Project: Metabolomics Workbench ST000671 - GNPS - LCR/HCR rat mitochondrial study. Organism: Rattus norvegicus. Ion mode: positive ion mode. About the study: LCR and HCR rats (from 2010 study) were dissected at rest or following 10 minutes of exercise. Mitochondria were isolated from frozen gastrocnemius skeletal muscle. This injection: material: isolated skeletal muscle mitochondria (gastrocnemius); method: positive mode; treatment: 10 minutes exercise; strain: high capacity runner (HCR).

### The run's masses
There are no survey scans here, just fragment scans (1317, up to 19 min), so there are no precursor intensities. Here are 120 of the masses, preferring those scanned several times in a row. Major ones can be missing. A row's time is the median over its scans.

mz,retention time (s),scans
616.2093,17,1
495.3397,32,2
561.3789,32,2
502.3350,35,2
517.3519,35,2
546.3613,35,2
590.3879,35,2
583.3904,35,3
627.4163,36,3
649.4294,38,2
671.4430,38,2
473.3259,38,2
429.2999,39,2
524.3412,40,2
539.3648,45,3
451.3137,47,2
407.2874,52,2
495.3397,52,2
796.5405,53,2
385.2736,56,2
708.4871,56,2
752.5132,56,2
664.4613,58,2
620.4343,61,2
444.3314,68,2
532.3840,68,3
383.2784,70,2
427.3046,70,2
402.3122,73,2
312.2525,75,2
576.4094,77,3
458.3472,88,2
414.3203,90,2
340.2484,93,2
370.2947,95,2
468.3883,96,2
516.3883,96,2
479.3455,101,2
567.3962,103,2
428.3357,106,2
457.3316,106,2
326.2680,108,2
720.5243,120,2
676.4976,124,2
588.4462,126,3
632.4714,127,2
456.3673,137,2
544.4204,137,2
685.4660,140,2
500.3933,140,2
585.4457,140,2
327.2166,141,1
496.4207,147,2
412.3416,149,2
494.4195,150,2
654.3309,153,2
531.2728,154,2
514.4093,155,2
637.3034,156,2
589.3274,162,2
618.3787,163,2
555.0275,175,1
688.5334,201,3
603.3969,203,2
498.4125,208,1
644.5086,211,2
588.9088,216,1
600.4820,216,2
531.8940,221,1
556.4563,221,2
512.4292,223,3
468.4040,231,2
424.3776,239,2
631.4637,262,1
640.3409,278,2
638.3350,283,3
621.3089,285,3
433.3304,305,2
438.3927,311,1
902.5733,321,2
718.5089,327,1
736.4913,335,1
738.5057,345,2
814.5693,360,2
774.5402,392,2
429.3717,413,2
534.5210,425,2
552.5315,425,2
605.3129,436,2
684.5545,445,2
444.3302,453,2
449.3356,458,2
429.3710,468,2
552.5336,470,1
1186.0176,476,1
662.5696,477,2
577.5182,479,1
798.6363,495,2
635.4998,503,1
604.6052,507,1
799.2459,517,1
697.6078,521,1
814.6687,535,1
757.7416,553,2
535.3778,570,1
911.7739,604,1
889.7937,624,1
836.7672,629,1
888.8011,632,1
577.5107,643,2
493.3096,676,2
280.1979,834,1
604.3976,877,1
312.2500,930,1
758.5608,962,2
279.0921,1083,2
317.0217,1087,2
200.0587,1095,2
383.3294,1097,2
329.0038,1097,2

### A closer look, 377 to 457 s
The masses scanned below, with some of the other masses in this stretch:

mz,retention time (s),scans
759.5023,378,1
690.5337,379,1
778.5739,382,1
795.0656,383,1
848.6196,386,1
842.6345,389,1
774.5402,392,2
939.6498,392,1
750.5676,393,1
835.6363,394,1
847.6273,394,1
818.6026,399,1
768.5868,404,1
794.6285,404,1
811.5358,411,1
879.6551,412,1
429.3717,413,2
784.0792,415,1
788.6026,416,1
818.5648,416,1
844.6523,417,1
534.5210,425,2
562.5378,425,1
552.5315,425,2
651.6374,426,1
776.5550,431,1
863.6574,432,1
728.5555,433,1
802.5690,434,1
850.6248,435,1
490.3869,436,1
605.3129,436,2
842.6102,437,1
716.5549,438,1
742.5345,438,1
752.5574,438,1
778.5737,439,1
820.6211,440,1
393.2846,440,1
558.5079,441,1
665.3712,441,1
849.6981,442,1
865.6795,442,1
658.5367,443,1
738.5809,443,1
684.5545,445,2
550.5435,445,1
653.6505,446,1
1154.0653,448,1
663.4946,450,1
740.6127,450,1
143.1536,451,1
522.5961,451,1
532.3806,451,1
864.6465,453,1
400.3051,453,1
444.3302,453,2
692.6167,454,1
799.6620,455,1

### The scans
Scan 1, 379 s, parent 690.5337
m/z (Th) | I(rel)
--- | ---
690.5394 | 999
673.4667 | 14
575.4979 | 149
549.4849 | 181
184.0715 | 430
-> Formula candidates: C38H78NO5P2+, score 0.09. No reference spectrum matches.

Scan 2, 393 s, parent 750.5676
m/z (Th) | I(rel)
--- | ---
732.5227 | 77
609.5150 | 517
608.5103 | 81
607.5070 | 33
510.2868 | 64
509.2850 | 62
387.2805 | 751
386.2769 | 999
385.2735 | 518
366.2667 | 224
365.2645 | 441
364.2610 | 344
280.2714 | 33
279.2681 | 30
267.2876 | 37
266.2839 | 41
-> Tentative composition C40H81NO9P+. A better scan would help confirm this.

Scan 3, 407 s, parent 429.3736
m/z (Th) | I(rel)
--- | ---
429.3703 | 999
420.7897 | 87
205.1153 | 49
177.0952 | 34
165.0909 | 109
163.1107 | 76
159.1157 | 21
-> Tentative composition C29H49O2+. The call may need more than this one scan. (p = 0.59).
Peak assignments:
  m/z 429.3703 precursor
  m/z 165.0909 C10H13O2+
  m/z 163.1107 C11H15O+
  m/z 159.1157 C12H15+
Structure candidates for C29H48O2 [M+H]+, most likely first:
  CCC(CCC(C)C1CCC2C3C(=O)C=C4CC(O)CCC4(C)C3CCC12C)C(C)C 19%
  Stigmastane-3,6-dione, CCC(CCC(C)C1CCC2C3CC(=O)C4CC(=O)CCC4(C)C3CCC12C)C(C)C 3%
  CCC(CCC(C)C1CCC2C3C(C=O)=C4CC(O)CCC4(C)C3CCC12C)C(C)C 3%
  not listed 75%

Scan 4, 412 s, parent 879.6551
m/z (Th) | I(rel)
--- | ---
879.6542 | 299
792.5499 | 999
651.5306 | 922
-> Tentative composition C50H92N2O8P+. (p = 0.53).
Peak assignments:
  m/z 879.6542 precursor
  m/z 792.5499 C45H79NO8P+ (loss of C5H13N)

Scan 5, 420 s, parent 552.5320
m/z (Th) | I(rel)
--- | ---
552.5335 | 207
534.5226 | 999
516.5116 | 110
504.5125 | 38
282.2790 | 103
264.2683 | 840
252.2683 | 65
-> ceramide; Cer 18:1;O2/17:0; C35H69NO3; [M+H]+.
Peak assignments:
  m/z 552.5335 precursor
  m/z 534.5226 C35H68NO2+ (loss of H2O)
  m/z 516.5116 C35H66NO+ (loss of 2 H2O)
  m/z 282.2790 C18H36NO+
  m/z 264.2683 C18H34N+
  m/z 252.2683 C17H34N+

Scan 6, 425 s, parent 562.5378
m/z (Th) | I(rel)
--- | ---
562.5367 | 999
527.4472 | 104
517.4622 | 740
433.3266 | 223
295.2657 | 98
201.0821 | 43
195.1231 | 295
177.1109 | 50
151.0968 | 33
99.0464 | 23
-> Tentative composition C33H72NO5+.

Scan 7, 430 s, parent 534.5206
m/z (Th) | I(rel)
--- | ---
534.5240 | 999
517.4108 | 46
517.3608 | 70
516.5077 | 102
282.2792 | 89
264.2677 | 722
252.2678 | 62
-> Comes out with scan 5, and together they fit one molecule, C35H69NO3, as [M+H]+ there and [M+H-H2O]+ here. The ion is then C35H68NO2+.
Peak assignments:
  m/z 534.5240 precursor
  m/z 282.2792 C18H36NO+
  m/z 264.2677 C18H34N+
  m/z 252.2678 C17H34N+

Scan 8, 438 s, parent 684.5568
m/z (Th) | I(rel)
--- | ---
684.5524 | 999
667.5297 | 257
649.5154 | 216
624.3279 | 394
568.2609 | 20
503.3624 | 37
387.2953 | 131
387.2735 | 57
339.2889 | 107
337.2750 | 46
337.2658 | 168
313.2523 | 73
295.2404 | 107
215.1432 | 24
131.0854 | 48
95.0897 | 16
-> Tentative composition C43H74NO5+. A better scan would help confirm this. (p = 0.75).
Peak assignments:
  m/z 684.5524 precursor
  m/z 667.5297 C43H71O5+ (loss of NH3)
  m/z 649.5154 C43H69O4+ (loss of H2O + NH3)
  m/z 387.2735 C24H37NO3+•
  m/z 339.2889 C21H39O3+
  m/z 337.2750 C21H37O3+
  m/z 313.2523 C22H33O+
  m/z 295.2404 C22H31+
  m/z 215.1432 C15H19O+
  m/z 131.0854 C10H11+

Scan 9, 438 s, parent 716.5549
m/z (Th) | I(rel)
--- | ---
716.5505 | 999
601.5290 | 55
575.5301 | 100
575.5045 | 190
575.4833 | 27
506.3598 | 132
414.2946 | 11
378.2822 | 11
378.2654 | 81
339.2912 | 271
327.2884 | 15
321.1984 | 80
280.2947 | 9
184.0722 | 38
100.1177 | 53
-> Formula candidates: C40H79NO7P+, score 0.72. Top candidate: [M+H]+ of C40H78NO7P. Assuming C40H79NO7P+: fragment formulas: 601.5290 C36H74O4P+, 575.5045 C37H67O4+, 506.3598 C26H53NO6P+, 414.2946 C19H45NO6P+, 378.2654 C22H36NO4+, 327.2884 C20H39O3+, 184.0722 C5H15NO4P+. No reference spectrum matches.

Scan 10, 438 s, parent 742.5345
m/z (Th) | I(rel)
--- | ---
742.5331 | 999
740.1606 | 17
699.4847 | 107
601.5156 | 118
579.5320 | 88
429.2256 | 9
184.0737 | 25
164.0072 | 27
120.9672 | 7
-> Tentative composition C39H78NNaO8P+. (p = 0.87).
Peak assignments:
  m/z 742.5331 precursor
  m/z 601.5156 C37H70NaO4+
  m/z 164.0072 C2H8NNaO4P+
  m/z 120.9672 C2H2O4P+

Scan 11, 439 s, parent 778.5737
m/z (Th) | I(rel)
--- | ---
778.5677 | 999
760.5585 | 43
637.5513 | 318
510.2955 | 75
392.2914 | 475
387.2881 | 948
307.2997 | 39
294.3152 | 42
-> A weak lead: PE O-40:6, C45H80NO7P, [M+H]+. (p = 0.55).
Peak assignments:
  m/z 778.5677 precursor
  m/z 760.5585 C45H79NO6P+ (loss of H2O)
  m/z 510.2955 C27H45NO6P+
  m/z 387.2881 C25H39O3+
  m/z 307.2997 C21H39O+
  m/z 294.3152 C20H40N+

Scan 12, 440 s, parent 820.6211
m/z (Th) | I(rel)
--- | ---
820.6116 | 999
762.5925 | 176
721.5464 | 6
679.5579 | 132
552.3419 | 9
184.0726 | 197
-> Lipid: PC O-40:6 (C48H86NO7P, [M+H]+).
Peak assignments:
  m/z 820.6116 precursor
  m/z 762.5925 C46H83O6P+•
  m/z 552.3419 C30H51NO6P+
  m/z 184.0726 C5H15NO4P+

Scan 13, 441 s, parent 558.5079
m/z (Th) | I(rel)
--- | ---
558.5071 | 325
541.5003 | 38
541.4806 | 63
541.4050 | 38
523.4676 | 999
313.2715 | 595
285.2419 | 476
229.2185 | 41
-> Level 3: DG 14:0_16:0 | C33H64O5 | [M+NH4]+.
Peak assignments:
  m/z 558.5071 precursor
  m/z 541.4806 C33H65O5+ (loss of NH3)
  m/z 523.4676 C33H63O4+ (loss of H2O + NH3)
  m/z 313.2715 C19H37O3+
  m/z 285.2419 C17H33O3+

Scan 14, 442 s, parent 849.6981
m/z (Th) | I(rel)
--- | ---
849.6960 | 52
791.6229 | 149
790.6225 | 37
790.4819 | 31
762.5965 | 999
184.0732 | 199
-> Composition C47H98N2O8P+; not identified further. (p = 0.96).
Peak assignments:
  m/z 849.6960 precursor
  m/z 791.6229 C43H88N2O8P+ (loss of C4H10)
  m/z 762.5965 C42H85NO8P+ (loss of C5H13N)
  m/z 184.0732 C5H15NO4P+

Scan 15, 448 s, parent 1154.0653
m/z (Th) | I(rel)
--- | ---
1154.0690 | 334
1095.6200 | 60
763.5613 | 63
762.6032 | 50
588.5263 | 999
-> Tentative composition C72H142N2NaO6+. Another ion of the same compound would help confirm this.

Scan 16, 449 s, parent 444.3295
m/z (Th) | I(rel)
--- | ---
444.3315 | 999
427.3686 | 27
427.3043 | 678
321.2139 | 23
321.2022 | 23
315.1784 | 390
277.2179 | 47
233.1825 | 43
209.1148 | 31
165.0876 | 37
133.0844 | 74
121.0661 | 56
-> Tentatively CC(C)(C)CC(C)(C)c1ccc(OCCOCCOCCOCCOCCO)cc1 (C24H42O6, [M+NH4]+). (p = 0.70). Class: Benzene and substituted derivatives. A better scan would help confirm this.
Peak assignments:
  m/z 444.3315 precursor
  m/z 427.3043 C24H43O6+ (loss of NH3)
  m/z 315.1784 C16H27O6+
Structure candidates for C24H42O6 [M+NH4]+, most likely first:
  CC(C)(C)CC(C)(C)c1ccc(OCCOCCOCCOCCOCCO)cc1 70%
  CCCCCC(C)(C)c1ccc(OCCOCCOCCOCCOCCO)cc1 3%
  not listed 27%

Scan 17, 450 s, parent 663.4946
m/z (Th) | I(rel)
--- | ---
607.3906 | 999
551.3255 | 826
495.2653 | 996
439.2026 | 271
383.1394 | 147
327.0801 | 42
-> Tentative composition C41H68NaO5+. Another ion of the same compound would help confirm this. Some main peaks are unassigned, so the spectrum may be mixed.

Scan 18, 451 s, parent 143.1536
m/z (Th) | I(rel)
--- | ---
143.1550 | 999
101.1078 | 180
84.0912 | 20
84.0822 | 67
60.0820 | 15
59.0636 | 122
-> Likely formula C8H18N2 ([M+H]+, ion C8H19N2+).

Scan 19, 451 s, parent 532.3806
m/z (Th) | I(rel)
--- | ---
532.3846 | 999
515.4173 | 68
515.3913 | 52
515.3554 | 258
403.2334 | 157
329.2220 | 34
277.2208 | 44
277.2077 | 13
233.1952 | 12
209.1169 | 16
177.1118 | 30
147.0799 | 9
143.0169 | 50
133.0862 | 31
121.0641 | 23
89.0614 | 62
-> Tentative composition C28H54NO8+. A better scan would help confirm this. (p = 0.59).
Peak assignments:
  m/z 532.3846 precursor
  m/z 515.3554 C28H51O8+ (loss of NH3)
  m/z 403.2334 C20H35O8+
  m/z 209.1169 C12H17O3+
  m/z 121.0641 C8H9O+
Structure candidates for C28H50O8 [M+NH4]+, most likely first:
  CC(C)(C)CC(C)(C)c1ccc(OCCOCCOCCOCCOCCOCCOCCO)cc1 40%
  not listed 60%

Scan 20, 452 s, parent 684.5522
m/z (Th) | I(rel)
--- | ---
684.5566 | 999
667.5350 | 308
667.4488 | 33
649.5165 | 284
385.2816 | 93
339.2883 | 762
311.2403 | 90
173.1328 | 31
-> Likely formula C43H70O5 ([M+NH4]+, ion C43H74NO5+). (p = 0.95).
Peak assignments:
  m/z 684.5566 precursor
  m/z 649.5165 C43H69O4+ (loss of H2O + NH3)
  m/z 339.2883 C21H39O3+
  m/z 173.1328 C13H17+

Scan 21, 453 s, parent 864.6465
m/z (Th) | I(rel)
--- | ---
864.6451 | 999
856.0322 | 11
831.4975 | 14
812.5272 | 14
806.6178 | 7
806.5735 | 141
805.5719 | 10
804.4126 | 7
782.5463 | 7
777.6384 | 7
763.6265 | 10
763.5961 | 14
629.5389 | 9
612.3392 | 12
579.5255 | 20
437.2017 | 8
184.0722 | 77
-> Likely formula C50H90NO8P ([M+H]+, ion C50H91NO8P+). (p = 0.80).
Peak assignments:
  m/z 864.6451 precursor
  m/z 806.5735 C46H81NO8P+ (loss of C4H10)
  m/z 805.5719 C47H82O8P+ (loss of C3H9N)
  m/z 763.6265 C50H83O5+
  m/z 763.5961 C46H84O6P+
  m/z 184.0722 C5H15NO4P+

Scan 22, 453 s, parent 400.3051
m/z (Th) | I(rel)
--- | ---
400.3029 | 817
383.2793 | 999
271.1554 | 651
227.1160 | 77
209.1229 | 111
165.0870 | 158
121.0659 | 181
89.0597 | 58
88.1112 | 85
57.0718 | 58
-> Tentatively Triton X-45(n=4), CC(C)(C)CC(C)(C)c1ccc(OCCOCCOCCOCCO)cc1 or a related isomer (C22H38O5, [M+NH4]+). (p = 0.52). Class: Benzene and substituted derivatives.
Peak assignments:
  m/z 400.3029 precursor
  m/z 383.2793 C22H39O5+ (loss of NH3)
  m/z 271.1554 C14H23O5+
Structure candidates for C22H38O5 [M+NH4]+, most likely first:
  Triton X-45(n=4), CC(C)(C)CC(C)(C)c1ccc(OCCOCCOCCOCCO)cc1 39%
  CCCCCC(C)(C)c1ccc(OCCOCCOCCOCCO)cc1 3%
  not listed 58%

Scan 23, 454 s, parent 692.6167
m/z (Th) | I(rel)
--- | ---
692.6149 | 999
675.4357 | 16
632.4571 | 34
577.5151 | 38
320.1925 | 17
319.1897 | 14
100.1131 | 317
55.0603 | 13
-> Likely formula C43H81NO5 ([M+H]+, ion C43H82NO5+). (p = 0.82).
Peak assignments:
  m/z 692.6149 precursor
  m/z 577.5151 C37H69O4+
  m/z 319.1897 C19H27O4+
  m/z 100.1131 C6H14N+

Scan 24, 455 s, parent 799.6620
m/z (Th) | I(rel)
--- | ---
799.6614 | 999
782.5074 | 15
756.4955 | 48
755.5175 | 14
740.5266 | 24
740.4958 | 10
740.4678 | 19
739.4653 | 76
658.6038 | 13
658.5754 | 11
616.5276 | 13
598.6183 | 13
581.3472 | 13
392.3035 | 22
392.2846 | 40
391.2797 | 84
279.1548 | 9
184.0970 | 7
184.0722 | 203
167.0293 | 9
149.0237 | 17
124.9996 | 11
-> sphingomyelin; SM 41:2;O2; C46H91N2O6P; [M+H]+.
Peak assignments:
  m/z 799.6614 precursor
  m/z 184.0722 C5H15NO4P+
  m/z 149.0237 C8H5O3+
  m/z 124.9996 C2H6O4P+

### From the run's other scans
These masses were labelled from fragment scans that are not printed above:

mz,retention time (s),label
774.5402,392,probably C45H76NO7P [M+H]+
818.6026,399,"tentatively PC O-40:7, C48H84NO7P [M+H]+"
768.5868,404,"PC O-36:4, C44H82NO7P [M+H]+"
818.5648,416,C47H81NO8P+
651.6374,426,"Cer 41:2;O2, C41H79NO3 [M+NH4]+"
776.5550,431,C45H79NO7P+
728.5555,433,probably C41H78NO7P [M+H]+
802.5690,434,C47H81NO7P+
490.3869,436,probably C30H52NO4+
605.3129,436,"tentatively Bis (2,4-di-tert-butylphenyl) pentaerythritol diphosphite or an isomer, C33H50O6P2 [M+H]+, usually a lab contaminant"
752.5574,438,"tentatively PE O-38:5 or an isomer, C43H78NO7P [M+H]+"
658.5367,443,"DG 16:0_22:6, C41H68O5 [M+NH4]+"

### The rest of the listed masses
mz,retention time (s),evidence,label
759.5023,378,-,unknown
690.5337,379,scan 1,unknown
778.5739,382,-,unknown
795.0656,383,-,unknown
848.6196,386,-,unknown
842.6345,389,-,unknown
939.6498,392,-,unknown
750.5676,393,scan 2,tentatively C40H81NO9P+
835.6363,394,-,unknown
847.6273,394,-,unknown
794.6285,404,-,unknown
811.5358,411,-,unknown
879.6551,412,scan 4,tentatively C50H92N2O8P+
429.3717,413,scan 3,tentatively C29H49O2+
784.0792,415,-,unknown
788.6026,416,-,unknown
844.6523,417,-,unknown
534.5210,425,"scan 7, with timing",probably [M+H-H2O]+ of the molecule that gives 552.5315 (Cer 18:1;O2/17:0)
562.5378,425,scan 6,tentatively C33H72NO5+
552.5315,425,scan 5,"Cer 18:1;O2/17:0, C35H69NO3 [M+H]+"
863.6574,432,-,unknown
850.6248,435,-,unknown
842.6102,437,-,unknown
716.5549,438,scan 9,unknown
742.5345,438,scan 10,tentatively C39H78NNaO8P+
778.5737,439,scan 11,"tentatively PE O-40:6, C45H80NO7P [M+H]+"
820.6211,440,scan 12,"PC O-40:6, C48H86NO7P [M+H]+"
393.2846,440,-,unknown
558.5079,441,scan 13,"DG 14:0_16:0, C33H64O5 [M+NH4]+"
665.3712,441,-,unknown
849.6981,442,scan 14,C47H98N2O8P+
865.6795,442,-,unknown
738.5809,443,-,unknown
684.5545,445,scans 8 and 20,probably C43H70O5 [M+NH4]+
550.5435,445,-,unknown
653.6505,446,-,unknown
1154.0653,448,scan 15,tentatively C72H142N2NaO6+
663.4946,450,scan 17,tentatively C41H68NaO5+ (the spectrum may be mixed)
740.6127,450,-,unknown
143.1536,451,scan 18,probably C8H18N2 [M+H]+
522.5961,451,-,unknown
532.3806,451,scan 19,tentatively C28H54NO8+
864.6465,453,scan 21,probably C50H90NO8P [M+H]+
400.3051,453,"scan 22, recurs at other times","tentatively Triton X-45(n=4) or an isomer, C22H38O5 [M+NH4]+, usually a lab contaminant (perhaps background, or a peak's tail)"
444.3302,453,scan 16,"tentatively CC(C)(C)CC(C)(C)c1ccc(OCCOCCOCCOCCOCCO)cc1, C24H42O6 [M+NH4]+, usually a lab contaminant"
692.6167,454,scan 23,probably C43H81NO5 [M+H]+
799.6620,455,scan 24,"SM 41:2;O2, C46H91N2O6P [M+H]+"

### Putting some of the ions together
- At 425 s, 2 masses probably come from one molecule, Cer 18:1;O2/17:0 (C35H69NO3): 552.5315 [M+H]+ and 534.5210 [M+H-H2O]+.